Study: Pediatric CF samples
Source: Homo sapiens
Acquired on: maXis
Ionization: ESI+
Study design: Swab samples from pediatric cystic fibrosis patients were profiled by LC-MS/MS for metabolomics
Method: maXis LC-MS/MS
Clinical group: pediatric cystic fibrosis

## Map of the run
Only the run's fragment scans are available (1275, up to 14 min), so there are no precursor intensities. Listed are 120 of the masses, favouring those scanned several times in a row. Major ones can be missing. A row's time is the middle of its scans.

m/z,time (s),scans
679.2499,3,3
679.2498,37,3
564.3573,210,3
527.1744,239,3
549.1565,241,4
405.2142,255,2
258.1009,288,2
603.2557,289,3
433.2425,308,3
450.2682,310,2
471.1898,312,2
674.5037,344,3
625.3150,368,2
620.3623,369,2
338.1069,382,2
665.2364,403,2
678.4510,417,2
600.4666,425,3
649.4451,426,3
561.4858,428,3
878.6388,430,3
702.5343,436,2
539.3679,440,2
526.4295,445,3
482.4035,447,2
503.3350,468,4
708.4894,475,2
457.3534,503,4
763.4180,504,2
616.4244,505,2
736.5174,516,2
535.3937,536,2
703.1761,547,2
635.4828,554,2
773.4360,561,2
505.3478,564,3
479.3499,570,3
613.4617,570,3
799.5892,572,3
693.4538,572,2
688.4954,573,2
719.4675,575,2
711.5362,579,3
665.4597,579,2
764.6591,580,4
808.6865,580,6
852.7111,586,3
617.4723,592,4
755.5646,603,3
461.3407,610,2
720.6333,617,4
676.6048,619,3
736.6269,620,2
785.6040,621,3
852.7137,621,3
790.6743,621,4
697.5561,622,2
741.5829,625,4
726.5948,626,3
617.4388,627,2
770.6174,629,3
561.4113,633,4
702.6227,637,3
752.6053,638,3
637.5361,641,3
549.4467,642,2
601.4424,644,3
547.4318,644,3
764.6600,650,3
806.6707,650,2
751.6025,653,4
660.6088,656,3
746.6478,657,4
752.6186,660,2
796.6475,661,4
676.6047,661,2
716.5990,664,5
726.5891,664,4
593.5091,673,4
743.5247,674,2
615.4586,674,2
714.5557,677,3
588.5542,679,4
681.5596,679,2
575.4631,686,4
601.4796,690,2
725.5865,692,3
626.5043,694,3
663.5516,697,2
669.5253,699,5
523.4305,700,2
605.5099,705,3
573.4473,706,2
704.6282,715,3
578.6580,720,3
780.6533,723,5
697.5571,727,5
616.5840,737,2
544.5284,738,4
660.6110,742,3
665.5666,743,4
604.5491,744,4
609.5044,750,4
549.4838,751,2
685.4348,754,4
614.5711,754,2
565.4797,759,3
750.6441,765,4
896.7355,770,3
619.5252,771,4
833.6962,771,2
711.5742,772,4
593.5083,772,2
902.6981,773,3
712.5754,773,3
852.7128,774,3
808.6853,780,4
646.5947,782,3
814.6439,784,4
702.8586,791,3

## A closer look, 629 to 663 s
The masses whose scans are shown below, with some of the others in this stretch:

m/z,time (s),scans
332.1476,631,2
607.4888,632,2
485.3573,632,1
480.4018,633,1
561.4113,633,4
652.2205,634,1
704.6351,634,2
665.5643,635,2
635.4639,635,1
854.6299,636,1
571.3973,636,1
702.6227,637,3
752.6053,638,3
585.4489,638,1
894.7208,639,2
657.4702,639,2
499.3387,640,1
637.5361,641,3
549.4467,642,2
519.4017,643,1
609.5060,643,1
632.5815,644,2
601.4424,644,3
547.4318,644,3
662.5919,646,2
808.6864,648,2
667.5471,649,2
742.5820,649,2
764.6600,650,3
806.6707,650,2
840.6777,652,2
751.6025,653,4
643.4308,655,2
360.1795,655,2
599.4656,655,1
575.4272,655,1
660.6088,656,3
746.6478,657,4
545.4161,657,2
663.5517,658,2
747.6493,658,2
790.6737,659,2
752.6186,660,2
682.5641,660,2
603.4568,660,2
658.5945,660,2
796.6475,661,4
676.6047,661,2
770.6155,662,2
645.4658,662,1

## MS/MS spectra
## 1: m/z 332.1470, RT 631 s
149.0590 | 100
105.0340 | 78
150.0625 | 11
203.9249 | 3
Likely Diethylene glycol dibenzoate, O=C(OCCOCCOC(=O)c1ccccc1)c1ccccc1 or a close isomer (C18H18O5, [M+NH4]+). Class: Benzene and substituted derivatives.
Peak assignments: m/z 105.0340 C7H5O+; m/z 149.0590 C9H9O2+ loss of C9H13NO3
Candidates for C18H18O5 [M+NH4]+, with the chance of each: Diethylene glycol dibenzoate, O=C(OCCOCCOC(=O)c1ccccc1)c1ccccc1 (0.48); not listed (0.52)

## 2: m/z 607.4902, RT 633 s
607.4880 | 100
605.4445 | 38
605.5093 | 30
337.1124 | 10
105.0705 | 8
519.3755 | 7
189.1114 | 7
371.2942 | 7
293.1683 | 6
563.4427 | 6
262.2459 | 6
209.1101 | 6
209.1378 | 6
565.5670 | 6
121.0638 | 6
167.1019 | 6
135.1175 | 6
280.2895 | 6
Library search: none. No confident formula.

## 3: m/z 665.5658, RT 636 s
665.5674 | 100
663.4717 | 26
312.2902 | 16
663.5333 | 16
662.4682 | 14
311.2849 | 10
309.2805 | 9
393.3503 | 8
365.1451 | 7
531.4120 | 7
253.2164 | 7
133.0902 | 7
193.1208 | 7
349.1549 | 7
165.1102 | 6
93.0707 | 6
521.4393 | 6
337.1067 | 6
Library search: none. No confident formula.

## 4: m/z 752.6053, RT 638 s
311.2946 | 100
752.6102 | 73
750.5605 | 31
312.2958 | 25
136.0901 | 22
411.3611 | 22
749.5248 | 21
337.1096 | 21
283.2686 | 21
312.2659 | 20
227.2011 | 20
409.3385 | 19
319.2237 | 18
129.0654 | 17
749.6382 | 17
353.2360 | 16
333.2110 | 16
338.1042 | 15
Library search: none. No confident formula. Fragments with one fitting formula: 129.0654 C5H9N2O2+.

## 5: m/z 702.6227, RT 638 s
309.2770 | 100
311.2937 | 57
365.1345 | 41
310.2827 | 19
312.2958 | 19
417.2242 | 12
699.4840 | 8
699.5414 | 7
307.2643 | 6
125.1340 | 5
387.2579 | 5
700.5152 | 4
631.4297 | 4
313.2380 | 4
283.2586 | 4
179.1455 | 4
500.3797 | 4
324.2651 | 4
Tentative composition C41H84NO7+.
Peak assignments: m/z 309.2770 C20H37O2+; m/z 311.2937 C20H39O2+; m/z 313.2380 C18H33O4+

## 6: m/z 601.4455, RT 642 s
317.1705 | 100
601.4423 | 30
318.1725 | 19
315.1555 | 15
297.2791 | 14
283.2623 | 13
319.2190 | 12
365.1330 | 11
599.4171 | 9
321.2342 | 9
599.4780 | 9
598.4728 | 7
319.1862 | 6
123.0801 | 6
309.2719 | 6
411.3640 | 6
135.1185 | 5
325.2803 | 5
Tentative composition C37H61O6+. This scan alone may not settle the call. Some main peaks are unassigned, so the spectrum may be mixed.

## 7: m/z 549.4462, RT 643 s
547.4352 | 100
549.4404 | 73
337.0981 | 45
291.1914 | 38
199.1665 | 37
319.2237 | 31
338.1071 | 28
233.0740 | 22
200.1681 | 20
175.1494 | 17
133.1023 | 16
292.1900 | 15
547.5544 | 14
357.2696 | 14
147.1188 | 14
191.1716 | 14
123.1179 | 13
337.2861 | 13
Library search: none. No confident formula.

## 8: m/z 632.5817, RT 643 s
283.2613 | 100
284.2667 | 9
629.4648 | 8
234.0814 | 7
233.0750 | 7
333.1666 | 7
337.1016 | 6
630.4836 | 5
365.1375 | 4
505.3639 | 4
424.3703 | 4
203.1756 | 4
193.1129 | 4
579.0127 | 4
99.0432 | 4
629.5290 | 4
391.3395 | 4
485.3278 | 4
Tentative composition C37H78NO6+. This scan alone may not settle the call.
Peak assignments: m/z 283.2613 C18H35O2+
Candidates for C37H74O6 [M+NH4]+, with the chance of each: CCCCCCCCCCCCCCCC(=O)OCCOCCOCCOCCOCCCCCCCCCCCCC (0.22); CCCCCCCCCCCCCCCCCCCCCCCCCCCCC(=O)OCCOCCOCCOCCO (in silico) (0.04); not listed (0.74)

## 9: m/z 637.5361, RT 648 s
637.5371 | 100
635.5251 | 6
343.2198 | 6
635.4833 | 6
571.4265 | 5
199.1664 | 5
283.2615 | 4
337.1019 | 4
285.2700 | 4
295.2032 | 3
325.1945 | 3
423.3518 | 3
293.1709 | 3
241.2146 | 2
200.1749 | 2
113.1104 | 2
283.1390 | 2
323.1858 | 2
Tentative composition C37H74NaO6+. This ion alone may not settle the call.

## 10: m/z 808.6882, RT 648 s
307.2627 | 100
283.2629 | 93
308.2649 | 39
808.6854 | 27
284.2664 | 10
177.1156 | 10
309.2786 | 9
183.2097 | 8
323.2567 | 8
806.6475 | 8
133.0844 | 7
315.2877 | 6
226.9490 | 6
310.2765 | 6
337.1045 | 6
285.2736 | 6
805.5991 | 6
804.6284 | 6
Tentatively CCCCCCCCCCCCCCCC(=O)OCCOCCOCCOCCOCCOCCOCCOCCOCCCCCCCCCCCCC or a related isomer (C45H90O10, [M+NH4]+).
Peak assignments: m/z 183.2097 C13H27+; m/z 283.2629 C18H35O2+; m/z 307.2627 C20H35O2+; m/z 309.2786 C20H37O2+; m/z 315.2877 C19H39O3+; m/z 323.2567 C20H35O3+; m/z 808.6854 C45H94NO10+ (precursor)

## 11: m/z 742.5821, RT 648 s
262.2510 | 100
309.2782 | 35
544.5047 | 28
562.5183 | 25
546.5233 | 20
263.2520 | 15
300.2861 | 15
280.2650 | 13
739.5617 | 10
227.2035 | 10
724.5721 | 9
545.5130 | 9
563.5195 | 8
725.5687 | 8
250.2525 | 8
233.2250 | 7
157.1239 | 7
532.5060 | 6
Likely formula C42H79NO9 ([M+H]+, ion C42H80NO9+). Class: Sphingolipids.
Peak assignments: m/z 233.2250 C17H29+; m/z 250.2525 C17H32N+; m/z 262.2510 C18H32N+; m/z 309.2782 C20H37O2+; m/z 532.5060 C35H66NO2+; m/z 545.5130 C33H69O5+ loss of C9H11NO4; m/z 546.5233 C36H68NO2+ loss of C6H12O7; m/z 562.5183 C36H68NO3+ loss of C6H12O6; m/z 724.5721 C42H78NO8+ loss of H2O

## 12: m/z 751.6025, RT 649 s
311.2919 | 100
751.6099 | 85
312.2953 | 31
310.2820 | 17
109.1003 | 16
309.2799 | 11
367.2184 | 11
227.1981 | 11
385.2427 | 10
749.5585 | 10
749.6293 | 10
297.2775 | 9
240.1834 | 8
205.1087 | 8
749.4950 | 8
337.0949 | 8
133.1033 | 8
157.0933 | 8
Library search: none. No confident formula. Fragments with one fitting formula: 109.1003 C8H13+.

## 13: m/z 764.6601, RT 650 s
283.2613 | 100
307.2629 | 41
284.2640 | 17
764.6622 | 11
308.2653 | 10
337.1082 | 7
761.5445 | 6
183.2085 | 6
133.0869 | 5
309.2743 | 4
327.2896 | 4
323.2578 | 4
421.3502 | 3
Tentative composition C43H90NO9+.
Peak assignments: m/z 283.2613 C18H35O2+; m/z 307.2629 C20H35O2+; m/z 764.6622 C43H90NO9+ (precursor)
Candidates for C43H86O9 [M+NH4]+, with the chance of each: CCCCCCCCCCCCCCCC(=O)OCCOCCOCCOCCOCCOCCOCCOCCCCCCCCCCCCC (0.48); not listed (0.52)

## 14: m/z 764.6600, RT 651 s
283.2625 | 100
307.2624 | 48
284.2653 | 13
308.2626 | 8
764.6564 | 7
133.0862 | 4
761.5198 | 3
Tentative composition C43H90NO9+.
Peak assignments: m/z 283.2625 C18H35O2+; m/z 307.2624 C20H35O2+; m/z 764.6564 C43H90NO9+ (precursor)
Candidates for C43H86O9 [M+NH4]+, with the chance of each: CCCCCCCCCCCCCCCC(=O)OCCOCCOCCOCCOCCOCCOCCOCCCCCCCCCCCCC (0.48); not listed (0.52)

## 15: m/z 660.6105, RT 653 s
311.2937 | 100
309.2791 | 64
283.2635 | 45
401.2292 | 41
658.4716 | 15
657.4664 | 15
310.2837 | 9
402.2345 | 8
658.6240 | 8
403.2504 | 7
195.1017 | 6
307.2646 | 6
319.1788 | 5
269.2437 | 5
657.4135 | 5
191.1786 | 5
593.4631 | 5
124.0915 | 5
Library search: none. Tentative formulas, best first: C39H82NO6+ 0.52. If right, neutral C39H78O6, [M+NH4]+. Under C39H82NO6+: assigned ions: 311.2937 C20H39O2+, 309.2791 C20H37O2+, 283.2635 C18H35O2+, 195.1017 C11H15O3+, 191.1786 C14H23+.

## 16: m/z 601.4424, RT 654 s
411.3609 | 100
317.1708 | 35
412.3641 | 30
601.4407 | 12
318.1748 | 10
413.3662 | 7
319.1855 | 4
Tentative composition C37H61O6+. This scan alone may not settle the call.
Peak assignments: m/z 411.3609 C29H47O+ loss of C8H14O5; m/z 601.4407 C37H61O6+ (precursor)

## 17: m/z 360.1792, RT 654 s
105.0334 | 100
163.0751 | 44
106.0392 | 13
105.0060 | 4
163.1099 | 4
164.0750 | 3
Tentative composition C20H26NO5+.
Peak assignments: m/z 105.0334 C7H5O+; m/z 163.0751 C10H11O2+ loss of C10H15NO3
Candidates for C20H22O5 [M+NH4]+, with the chance of each: Di(propylene glycol) dibenzoate, CC(COCC(C)OC(=O)c1ccccc1)OC(=O)c1ccccc1 (0.29); 2-(2-benzoyloxypropoxy)propyl benzoate, CC(COC(=O)c1ccccc1)OCC(C)OC(=O)c1ccccc1 (0.19); 2-(1-benzoyloxypropan-2-yloxy)propyl benzoate, CC(COC(=O)c1ccccc1)OC(C)COC(=O)c1ccccc1 (0.06); 3-(3-benzoyloxypropoxy)propyl benzoate, O=C(OCCCOCCCOC(=O)c1ccccc1)c1ccccc1 (0.04); not listed (0.42)

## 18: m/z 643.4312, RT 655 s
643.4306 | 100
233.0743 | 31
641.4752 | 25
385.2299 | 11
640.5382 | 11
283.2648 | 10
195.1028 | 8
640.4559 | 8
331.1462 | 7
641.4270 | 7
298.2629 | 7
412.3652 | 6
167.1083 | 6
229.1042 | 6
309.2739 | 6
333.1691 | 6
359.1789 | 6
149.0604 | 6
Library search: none. No confident formula.

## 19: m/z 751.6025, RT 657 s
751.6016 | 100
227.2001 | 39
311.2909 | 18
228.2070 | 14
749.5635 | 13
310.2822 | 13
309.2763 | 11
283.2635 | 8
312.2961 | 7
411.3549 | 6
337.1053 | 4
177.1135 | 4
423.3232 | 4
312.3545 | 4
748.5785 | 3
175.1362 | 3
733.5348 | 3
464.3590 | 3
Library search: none. No confident formula.

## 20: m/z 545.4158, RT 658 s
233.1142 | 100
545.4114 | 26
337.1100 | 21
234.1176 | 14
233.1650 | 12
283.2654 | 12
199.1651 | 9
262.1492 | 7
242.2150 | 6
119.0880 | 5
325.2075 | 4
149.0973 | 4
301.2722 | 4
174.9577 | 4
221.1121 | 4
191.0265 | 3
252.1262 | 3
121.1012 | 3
Likely formula C32H58O5 ([M+Na]+, ion C32H58NaO5+). This scan alone may not settle the call.
Peak assignments: m/z 233.1142 C12H18NaO3+; m/z 545.4114 C32H58NaO5+ (precursor)

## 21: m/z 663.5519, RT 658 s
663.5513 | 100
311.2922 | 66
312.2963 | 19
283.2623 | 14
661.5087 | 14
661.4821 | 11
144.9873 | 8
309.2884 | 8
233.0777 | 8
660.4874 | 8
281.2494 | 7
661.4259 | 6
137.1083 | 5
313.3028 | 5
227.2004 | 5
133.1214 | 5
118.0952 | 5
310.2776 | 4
Tentative composition C41H75O6+.

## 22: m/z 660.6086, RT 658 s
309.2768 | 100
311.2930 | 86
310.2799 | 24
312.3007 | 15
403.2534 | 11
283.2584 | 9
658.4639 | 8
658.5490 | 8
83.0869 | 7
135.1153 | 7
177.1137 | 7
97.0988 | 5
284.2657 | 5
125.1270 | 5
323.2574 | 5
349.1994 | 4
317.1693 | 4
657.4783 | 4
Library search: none. Tentative formulas, best first: C39H82NO6+ 0.14.

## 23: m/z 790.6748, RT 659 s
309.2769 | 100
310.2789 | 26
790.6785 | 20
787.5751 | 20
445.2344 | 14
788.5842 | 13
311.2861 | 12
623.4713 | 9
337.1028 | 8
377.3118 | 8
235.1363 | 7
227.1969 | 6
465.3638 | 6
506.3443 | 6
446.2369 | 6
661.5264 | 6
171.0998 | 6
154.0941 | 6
Likely formula C45H88O9 ([M+NH4]+, ion C45H92NO9+). This scan alone may not settle the call.
Peak assignments: m/z 309.2769 C20H37O2+; m/z 661.5264 C37H73O9+ loss of C8H19N; m/z 790.6785 C45H92NO9+ (precursor)
Candidates for C45H88O9 [M+NH4]+, with the chance of each: CCCCCCCCC=CCCCCCCCC(=O)OCCOCCOCCOCCOCCOCCOCCOCCCCCCCCCCCCC (in silico) (0.15); not listed (0.85)

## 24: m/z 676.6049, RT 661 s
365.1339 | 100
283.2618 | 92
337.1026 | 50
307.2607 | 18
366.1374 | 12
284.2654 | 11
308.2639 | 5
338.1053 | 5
Tentative composition C39H82NO7+.

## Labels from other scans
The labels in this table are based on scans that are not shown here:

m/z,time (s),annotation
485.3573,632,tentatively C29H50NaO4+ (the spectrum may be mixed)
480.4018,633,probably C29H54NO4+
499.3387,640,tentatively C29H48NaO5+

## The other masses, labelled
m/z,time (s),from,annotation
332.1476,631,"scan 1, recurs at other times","likely Diethylene glycol dibenzoate or an isomer, C18H18O5 [M+NH4]+, usually a lab contaminant (perhaps background, or a peak's tail)"
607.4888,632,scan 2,unassigned
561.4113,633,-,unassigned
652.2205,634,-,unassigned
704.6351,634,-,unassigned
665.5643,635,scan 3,unassigned
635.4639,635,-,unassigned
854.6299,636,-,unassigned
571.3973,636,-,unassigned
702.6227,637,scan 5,tentatively C41H84NO7+
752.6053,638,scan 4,unassigned
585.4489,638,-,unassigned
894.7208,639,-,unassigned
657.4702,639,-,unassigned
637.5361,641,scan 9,tentatively C37H74NaO6+
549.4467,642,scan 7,unassigned
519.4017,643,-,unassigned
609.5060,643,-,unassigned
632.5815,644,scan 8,tentatively C37H78NO6+
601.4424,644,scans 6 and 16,tentatively C37H61O6+ (the spectrum may be mixed)
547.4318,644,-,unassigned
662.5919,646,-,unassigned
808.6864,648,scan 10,"tentatively CCCCCCCCCCCCCCCC(=O)OCCOCCOCCOCCOCCOCCOCCOCCOCCCCCCCCCCCCC or an isomer, C45H90O10 [M+NH4]+, usually a lab contaminant"
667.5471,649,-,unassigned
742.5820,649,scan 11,probably C42H79NO9 [M+H]+
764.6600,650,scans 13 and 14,tentatively C43H90NO9+
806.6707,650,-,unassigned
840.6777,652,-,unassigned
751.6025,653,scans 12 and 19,unassigned
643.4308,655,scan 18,unassigned
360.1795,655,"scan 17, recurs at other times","tentatively C20H26NO5+ (perhaps background, or a peak's tail)"
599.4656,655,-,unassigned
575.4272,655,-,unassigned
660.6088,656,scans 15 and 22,unassigned
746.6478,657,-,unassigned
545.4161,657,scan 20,probably C32H58O5 [M+Na]+
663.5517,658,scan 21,tentatively C41H75O6+
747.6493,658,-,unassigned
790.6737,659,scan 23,probably C45H88O9 [M+NH4]+
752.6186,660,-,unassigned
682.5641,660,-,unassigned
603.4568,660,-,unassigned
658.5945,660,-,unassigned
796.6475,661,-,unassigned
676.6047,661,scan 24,tentatively C39H82NO7+
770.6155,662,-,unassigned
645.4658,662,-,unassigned